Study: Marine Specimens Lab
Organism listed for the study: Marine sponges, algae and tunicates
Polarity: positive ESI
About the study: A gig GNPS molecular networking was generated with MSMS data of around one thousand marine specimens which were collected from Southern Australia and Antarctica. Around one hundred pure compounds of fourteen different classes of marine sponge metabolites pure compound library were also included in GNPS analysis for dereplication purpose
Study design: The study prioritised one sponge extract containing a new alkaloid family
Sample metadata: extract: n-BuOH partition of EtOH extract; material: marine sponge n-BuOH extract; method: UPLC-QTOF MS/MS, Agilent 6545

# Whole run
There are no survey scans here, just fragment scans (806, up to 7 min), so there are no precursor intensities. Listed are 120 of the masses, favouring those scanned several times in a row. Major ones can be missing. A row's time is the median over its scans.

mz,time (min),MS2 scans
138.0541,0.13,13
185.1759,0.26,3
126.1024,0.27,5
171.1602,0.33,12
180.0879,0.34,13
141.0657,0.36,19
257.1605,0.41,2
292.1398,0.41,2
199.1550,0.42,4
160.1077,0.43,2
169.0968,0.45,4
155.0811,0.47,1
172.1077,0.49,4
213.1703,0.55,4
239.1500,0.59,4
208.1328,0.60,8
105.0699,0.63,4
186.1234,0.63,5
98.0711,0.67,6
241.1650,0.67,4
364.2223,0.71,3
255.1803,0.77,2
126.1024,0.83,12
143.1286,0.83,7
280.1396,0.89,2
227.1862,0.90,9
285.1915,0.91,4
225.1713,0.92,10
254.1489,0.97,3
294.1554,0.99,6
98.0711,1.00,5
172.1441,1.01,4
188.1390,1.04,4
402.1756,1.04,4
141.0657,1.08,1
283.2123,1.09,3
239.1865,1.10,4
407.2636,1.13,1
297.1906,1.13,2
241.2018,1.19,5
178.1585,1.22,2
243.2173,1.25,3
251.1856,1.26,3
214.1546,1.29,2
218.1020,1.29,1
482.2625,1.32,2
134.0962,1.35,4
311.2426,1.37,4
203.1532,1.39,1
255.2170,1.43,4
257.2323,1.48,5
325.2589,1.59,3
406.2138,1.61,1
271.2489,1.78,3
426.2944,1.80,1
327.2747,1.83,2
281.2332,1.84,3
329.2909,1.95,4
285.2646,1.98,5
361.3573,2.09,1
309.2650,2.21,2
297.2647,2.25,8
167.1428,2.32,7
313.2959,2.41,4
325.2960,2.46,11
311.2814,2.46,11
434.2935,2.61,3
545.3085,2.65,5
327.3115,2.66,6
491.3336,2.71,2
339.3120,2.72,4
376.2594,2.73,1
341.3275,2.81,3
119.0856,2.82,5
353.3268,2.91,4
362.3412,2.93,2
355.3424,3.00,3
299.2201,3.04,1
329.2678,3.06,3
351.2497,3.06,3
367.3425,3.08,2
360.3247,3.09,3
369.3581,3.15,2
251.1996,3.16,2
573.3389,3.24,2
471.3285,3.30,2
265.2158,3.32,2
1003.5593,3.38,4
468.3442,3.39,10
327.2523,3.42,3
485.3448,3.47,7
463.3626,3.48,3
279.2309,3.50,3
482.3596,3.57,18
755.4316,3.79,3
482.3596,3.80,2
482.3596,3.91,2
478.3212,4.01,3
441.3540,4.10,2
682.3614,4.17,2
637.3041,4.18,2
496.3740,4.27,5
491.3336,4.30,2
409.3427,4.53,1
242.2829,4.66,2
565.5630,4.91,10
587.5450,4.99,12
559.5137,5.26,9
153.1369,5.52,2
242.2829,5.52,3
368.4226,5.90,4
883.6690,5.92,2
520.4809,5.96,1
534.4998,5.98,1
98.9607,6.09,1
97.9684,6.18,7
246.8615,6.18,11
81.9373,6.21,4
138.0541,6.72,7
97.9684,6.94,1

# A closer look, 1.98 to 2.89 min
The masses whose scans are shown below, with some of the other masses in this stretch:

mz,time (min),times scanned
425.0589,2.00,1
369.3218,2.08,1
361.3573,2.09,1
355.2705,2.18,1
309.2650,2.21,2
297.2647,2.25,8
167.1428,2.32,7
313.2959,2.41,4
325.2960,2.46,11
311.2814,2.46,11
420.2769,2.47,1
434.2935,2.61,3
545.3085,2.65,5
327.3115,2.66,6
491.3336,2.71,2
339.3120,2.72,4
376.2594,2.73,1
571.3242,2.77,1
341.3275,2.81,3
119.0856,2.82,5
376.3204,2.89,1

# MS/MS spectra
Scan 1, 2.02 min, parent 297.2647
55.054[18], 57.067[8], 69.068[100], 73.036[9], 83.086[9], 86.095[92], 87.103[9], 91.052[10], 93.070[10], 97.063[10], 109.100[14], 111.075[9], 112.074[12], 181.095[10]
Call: Small ions: 93.070 C7H9+, 86.095 C5H12N+, 83.086 C6H11+, 55.054 C4H7+. Commonly read as 86.095 (leucine or isoleucine immonium), though other structures fit.

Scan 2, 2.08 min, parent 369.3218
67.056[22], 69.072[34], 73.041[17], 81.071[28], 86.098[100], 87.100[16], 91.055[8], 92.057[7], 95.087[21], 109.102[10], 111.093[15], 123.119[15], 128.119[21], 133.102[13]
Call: Small ions: 133.102 C10H13+, 111.093 C6H11N2+, 109.102 C8H13+, 91.055 C7H7+, 86.098 C5H12N+, 81.071 C6H9+. Commonly read as 86.098 (leucine or isoleucine immonium), though other structures fit.

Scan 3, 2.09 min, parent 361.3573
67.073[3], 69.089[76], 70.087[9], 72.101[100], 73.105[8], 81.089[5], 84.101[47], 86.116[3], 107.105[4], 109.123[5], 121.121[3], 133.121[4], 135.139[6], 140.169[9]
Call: Composition C24H45N2+; not identified further. This scan alone may not settle the call. Much of the strong signal is not assigned to this ion.

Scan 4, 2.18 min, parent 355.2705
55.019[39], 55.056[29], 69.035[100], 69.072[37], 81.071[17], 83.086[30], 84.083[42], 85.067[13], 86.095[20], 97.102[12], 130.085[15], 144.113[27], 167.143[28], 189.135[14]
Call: C18H35N4O3+; most likely C18H34N4O3 as [M+H]+. No structure assigned. Confidence 0.84. Likely class: Carboxylic acids and derivatives.
Annotated peaks: 55.019 C3H3O+; 69.035 C4H5O+; 81.071 C6H9+; 83.086 C6H11+; 86.095 C5H12N+; 97.102 C7H13+; 144.113 C6H14N3O+; 167.143 C11H19O+; 189.135 C7H17N4O2+

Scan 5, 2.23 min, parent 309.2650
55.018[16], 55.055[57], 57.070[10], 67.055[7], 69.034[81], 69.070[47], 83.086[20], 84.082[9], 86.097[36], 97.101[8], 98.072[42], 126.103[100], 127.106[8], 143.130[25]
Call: Tentative formulas, best first: C17H33N4O+ 0.12. Small ions: 97.101 C7H13+, 86.097 C5H12N+, 84.082 C5H10N+, 83.086 C6H11+, 69.070 C5H9+, 67.055 C5H7+, 57.070 C4H9+, 55.055 C4H7+, 55.018 C3H3O+. Commonly read as 86.097 (leucine or isoleucine immonium), though other structures fit.

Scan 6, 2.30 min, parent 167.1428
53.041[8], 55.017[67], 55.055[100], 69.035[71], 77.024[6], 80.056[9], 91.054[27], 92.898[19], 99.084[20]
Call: C11H19O+; most likely C11H18O as [M+H]+. No structure assigned. Confidence 0.78.
Annotated peaks: 55.017 C3H3O+; 55.055 C4H7+; 69.035 C4H5O+ loss of C7H14; 91.054 C7H7+
Candidates for C11H18O [M+H]+, with the chance of each: 0.07 undeca-1,3-dien-1-one, CCCCCCCC=CC=C=O; 0.04 undeca-2,5-dien-4-one, CC=CC(=O)C=CCCCCC; 0.89 not listed

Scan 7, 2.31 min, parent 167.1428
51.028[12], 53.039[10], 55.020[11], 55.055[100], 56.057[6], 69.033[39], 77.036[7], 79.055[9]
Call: Composition C11H19O+; not identified further. Confidence 1.00.
Annotated peaks: 53.039 C4H5+; 55.055 C4H7+; 69.033 C4H5O+ loss of C7H14; 79.055 C6H7+ loss of C5H12O

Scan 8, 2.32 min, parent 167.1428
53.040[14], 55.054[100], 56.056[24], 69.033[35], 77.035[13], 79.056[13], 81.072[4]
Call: Composition C11H19O+; not identified further. Confidence 1.00.
Annotated peaks: 53.040 C4H5+; 55.054 C4H7+; 69.033 C4H5O+ loss of C7H14

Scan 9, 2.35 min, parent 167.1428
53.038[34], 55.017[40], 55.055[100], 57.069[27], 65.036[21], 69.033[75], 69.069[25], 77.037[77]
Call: Composition C11H19O+; not identified further. Confidence 1.00.
Annotated peaks: 53.038 C4H5+; 55.017 C3H3O+; 55.055 C4H7+; 57.069 C4H9+; 69.033 C4H5O+ loss of C7H14; 69.069 C5H9+ loss of C6H10O; 77.037 C6H5+

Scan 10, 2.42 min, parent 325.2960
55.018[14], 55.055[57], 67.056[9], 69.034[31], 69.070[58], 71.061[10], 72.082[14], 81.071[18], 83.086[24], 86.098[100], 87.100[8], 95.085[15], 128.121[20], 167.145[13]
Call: Tentative formulas, best first: C18H37N4O+ 0.20. Small ions: 95.085 C7H11+, 86.098 C5H12N+, 83.086 C6H11+, 81.071 C6H9+, 71.061 C3H7N2+, 69.070 C5H9+, 55.055 C4H7+, 55.018 C3H3O+. Commonly read as 86.098 (leucine or isoleucine immonium), though other structures fit.

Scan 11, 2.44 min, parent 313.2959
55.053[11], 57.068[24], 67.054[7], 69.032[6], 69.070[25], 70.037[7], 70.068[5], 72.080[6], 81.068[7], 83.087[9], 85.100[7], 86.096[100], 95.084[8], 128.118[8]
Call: Tentative formulas, best first: C17H37N4O+ 0.09. Small ions: 86.096 C5H12N+, 85.100 C6H13+, 72.080 C4H10N+, 69.070 C5H9+, 67.054 C5H7+, 57.068 C4H9+, 55.053 C4H7+. Commonly read as 86.096 (leucine or isoleucine immonium), though other structures fit.

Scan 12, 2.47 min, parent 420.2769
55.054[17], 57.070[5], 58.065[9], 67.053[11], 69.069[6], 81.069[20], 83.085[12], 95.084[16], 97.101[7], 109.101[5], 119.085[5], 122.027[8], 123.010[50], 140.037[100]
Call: Tentative composition C21H42NO5S+. Confidence 0.58.
Annotated peaks: 55.054 C4H7+; 57.070 C4H9+; 58.065 C3H8N+; 67.053 C5H7+; 69.069 C5H9+; 81.069 C6H9+; 83.085 C6H11+; 95.084 C7H11+; 97.101 C7H13+; 109.101 C8H13+; 119.085 C9H11+; 122.027 C3H8NO2S+; 123.010 C3H7O3S+; 140.037 C3H10NO3S+

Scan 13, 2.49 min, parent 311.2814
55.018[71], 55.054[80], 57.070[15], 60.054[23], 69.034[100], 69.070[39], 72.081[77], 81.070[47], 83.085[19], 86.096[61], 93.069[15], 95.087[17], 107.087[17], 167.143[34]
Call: Small ions: 107.087 C8H11+, 86.096 C5H12N+, 83.085 C6H11+, 81.070 C6H9+, 72.081 C4H10N+, 69.070 C5H9+, 57.070 C4H9+, 55.054 C4H7+, 55.018 C3H3O+. Commonly read as 86.096 (leucine or isoleucine immonium), though other structures fit.

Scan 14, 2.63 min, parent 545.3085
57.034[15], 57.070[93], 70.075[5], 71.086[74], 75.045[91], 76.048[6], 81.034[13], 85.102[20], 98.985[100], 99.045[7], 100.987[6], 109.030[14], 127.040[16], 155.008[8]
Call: A weak lead: LPI O-15:0, C24H49O11P, [M+H]+. Confidence 0.78.
Annotated peaks: 57.034 C3H5O+; 57.070 C4H9+; 71.086 C5H11+; 75.045 C3H7O2+; 81.034 C5H5O+; 85.102 C6H13+; 98.985 H4O4P+; 99.045 C5H7O2+; 100.987 C3HO4+; 109.030 C6H5O2+; 127.040 C6H7O3+

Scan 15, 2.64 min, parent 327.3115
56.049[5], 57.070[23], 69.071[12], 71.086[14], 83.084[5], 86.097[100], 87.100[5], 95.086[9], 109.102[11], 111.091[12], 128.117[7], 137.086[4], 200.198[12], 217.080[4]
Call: Tentative formulas, best first: C18H39N4O+ 0.82. Top candidate: [M+H]+ of C18H38N4O. Under C18H39N4O+: peaks explained: 128.117 C6H14N3+, 111.091 C6H11N2+, 109.102 C8H13+, 95.086 C7H11+, 86.097 C5H12N+, 83.084 C6H11+, 71.086 C5H11+, 69.071 C5H9+, 57.070 C4H9+, 56.049 C3H6N+.

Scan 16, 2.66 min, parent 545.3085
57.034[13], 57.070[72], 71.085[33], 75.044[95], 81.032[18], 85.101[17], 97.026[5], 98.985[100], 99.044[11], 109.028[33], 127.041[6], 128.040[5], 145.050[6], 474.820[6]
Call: A weak lead: LPI O-15:0, C24H49O11P, [M+H]+. Confidence 0.78.
Annotated peaks: 57.034 C3H5O+; 57.070 C4H9+; 71.085 C5H11+; 75.044 C3H7O2+; 81.032 C5H5O+; 85.101 C6H13+; 98.985 H4O4P+; 99.044 C5H7O2+; 109.028 C6H5O2+; 145.050 C6H9O4+

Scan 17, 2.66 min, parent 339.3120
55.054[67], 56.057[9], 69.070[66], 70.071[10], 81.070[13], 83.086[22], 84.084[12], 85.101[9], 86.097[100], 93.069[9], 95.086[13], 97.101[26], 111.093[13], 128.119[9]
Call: Tentative formulas, best first: C19H39N4O+ 0.13. Small ions: 97.101 C7H13+, 95.086 C7H11+, 86.097 C5H12N+, 85.101 C6H13+, 83.086 C6H11+, 69.070 C5H9+, 55.054 C4H7+. Commonly read as 86.097 (leucine or isoleucine immonium), though other structures fit.

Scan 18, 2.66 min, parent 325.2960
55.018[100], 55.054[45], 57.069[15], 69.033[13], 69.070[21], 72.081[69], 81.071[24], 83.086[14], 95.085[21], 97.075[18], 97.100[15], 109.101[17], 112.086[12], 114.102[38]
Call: Tentative formulas, best first: C18H37N4O+ 0.14. Small ions: 97.100 C7H13+, 83.086 C6H11+, 81.071 C6H9+, 72.081 C4H10N+, 69.070 C5H9+, 57.069 C4H9+, 55.054 C4H7+, 55.018 C3H3O+.

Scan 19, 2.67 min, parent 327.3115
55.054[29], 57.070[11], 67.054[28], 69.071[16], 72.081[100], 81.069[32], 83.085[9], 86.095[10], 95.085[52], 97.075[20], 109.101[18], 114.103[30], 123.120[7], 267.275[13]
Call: Tentative formulas, best first: C18H39N4O+ 0.10. Small ions: 109.101 C8H13+, 86.095 C5H12N+, 83.085 C6H11+, 72.081 C4H10N+, 69.071 C5H9+, 67.054 C5H7+, 57.070 C4H9+, 55.054 C4H7+.

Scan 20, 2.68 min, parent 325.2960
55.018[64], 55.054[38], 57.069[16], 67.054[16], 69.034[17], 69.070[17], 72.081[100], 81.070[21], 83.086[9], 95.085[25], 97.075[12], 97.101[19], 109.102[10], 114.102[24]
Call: Tentative formulas, best first: C18H37N4O+ 0.22. Small ions: 109.102 C8H13+, 97.101 C7H13+, 95.085 C7H11+, 83.086 C6H11+, 81.070 C6H9+, 72.081 C4H10N+, 69.070 C5H9+, 57.069 C4H9+, 55.054 C4H7+, 55.018 C3H3O+.

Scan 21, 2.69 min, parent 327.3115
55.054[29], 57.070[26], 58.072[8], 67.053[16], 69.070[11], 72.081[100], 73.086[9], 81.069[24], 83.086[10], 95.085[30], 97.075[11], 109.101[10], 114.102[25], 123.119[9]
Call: Tentative formulas, best first: C18H39N4O+ 0.83. Top candidate: [M+H]+ of C18H38N4O. Under C18H39N4O+: fragment formulas: 114.102 C5H12N3+, 109.101 C8H13+, 97.075 C5H9N2+, 95.085 C7H11+, 83.086 C6H11+, 81.069 C6H9+, 72.081 C4H10N+, 69.070 C5H9+, 67.053 C5H7+, 57.070 C4H9+, 55.054 C4H7+.

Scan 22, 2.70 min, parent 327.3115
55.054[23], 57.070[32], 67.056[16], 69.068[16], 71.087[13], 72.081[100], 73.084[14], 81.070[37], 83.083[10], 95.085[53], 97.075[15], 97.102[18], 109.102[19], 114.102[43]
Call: Tentative formulas, best first: C18H39N4O+ 0.13. Small ions: 109.102 C8H13+, 97.102 C7H13+, 95.085 C7H11+, 81.070 C6H9+, 72.081 C4H10N+, 71.087 C5H11+, 67.056 C5H7+, 57.070 C4H9+, 55.054 C4H7+.

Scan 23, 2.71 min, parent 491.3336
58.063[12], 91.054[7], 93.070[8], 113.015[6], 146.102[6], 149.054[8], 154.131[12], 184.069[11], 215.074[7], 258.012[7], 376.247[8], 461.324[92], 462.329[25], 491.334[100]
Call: Tentative composition C27H48NaO6+. Another ion of the same compound would help confirm this. Confidence 0.57.
Annotated peaks: 91.054 C7H7+; 93.070 C7H9+; 461.324 C26H46NaO5+ loss of CH2O; 491.334 C27H48NaO6+ (precursor)

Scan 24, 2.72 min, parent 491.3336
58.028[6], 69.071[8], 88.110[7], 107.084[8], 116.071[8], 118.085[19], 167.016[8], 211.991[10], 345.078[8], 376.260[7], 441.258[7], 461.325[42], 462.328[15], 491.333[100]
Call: Tentative composition C27H48NaO6+. Another ion of the same compound would help confirm this. Confidence 0.54.
Annotated peaks: 69.071 C5H9+; 461.325 C26H46NaO5+ loss of CH2O; 491.333 C27H48NaO6+ (precursor)

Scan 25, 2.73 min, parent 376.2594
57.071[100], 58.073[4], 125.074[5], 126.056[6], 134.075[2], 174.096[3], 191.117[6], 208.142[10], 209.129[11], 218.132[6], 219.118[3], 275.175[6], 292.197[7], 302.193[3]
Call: [M+H]+ of C21H33N3O3, probably CC(C)(C)C(=O)Nc1cc(NC(=O)C(C)(C)C)cc(NC(=O)C(C)(C)C)c1. Confidence 0.71.
Annotated peaks: 57.071 C4H9+ (*C(C)(C)C); 126.056 C6H8NO2+; 191.117 C11H15N2O+; 209.129 C11H17N2O2+; 275.175 C16H23N2O2+ (*c1cc(NC(=O)C(C)(C)C)cc(NC(=O)C(C)(C)C)c1)
Candidates for C21H33N3O3 [M+H]+, with the chance of each: 0.71 CC(C)(C)C(=O)Nc1cc(NC(=O)C(C)(C)C)cc(NC(=O)C(C)(C)C)c1; 0.29 not listed

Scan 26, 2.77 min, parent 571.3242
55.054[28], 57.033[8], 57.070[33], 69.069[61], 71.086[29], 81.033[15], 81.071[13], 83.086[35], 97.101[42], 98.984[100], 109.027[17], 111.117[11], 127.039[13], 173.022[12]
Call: Tentative composition C26H52O11P+. Confidence 0.63.
Annotated peaks: 55.054 C4H7+; 57.033 C3H5O+; 57.070 C4H9+; 69.069 C5H9+; 71.086 C5H11+; 81.033 C5H5O+; 83.086 C6H11+; 97.101 C7H13+; 98.984 H4O4P+; 109.027 C6H5O2+; 111.117 C8H15+; 127.039 C6H7O3+

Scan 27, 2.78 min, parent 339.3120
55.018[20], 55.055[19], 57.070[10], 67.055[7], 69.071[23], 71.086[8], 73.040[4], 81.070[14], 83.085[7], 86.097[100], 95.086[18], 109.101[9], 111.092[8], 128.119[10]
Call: Tentative formulas, best first: C19H39N4O+ 0.20. Small ions: 111.092 C6H11N2+, 109.101 C8H13+, 95.086 C7H11+, 86.097 C5H12N+, 83.085 C6H11+, 81.070 C6H9+, 71.086 C5H11+, 69.071 C5H9+, 67.055 C5H7+, 57.070 C4H9+, 55.055 C4H7+, 55.018 C3H3O+. Commonly read as 86.097 (leucine or isoleucine immonium), though other structures fit.

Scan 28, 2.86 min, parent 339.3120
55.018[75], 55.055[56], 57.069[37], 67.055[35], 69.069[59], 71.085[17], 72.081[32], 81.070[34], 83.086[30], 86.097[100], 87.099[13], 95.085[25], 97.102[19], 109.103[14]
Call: Tentative formulas, best first: C19H39N4O+ 0.13. Small ions: 97.102 C7H13+, 95.085 C7H11+, 86.097 C5H12N+, 83.086 C6H11+, 81.070 C6H9+, 72.081 C4H10N+, 71.085 C5H11+, 69.069 C5H9+, 67.055 C5H7+, 57.069 C4H9+, 55.055 C4H7+, 55.018 C3H3O+. Commonly read as 86.097 (leucine or isoleucine immonium), though other structures fit.

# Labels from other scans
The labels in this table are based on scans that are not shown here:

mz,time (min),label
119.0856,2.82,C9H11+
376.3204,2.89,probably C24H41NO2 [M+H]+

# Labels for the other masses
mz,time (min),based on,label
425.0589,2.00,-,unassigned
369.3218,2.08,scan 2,unassigned
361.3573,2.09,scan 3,probably C24H45N2+ (the spectrum may be mixed)
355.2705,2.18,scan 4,probably C18H34N4O3 [M+H]+
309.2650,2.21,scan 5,unassigned
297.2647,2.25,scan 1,unassigned
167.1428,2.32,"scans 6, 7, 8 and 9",probably C11H18O [M+H]+
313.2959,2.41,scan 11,unassigned
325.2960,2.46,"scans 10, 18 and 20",unassigned
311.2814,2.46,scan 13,unassigned
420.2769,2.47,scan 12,tentatively C21H42NO5S+
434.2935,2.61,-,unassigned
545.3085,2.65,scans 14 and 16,"tentatively LPI O-15:0, C24H49O11P [M+H]+"
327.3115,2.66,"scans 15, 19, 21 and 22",unassigned
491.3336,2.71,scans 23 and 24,tentatively C27H48NaO6+
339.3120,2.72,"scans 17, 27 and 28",unassigned
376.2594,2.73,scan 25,"likely CC(C)(C)C(=O)Nc1cc(NC(=O)C(C)(C)C)cc(NC(=O)C(C)(C)C)c1, C21H33N3O3 [M+H]+, usually a lab contaminant"
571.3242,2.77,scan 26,tentatively C26H52O11P+
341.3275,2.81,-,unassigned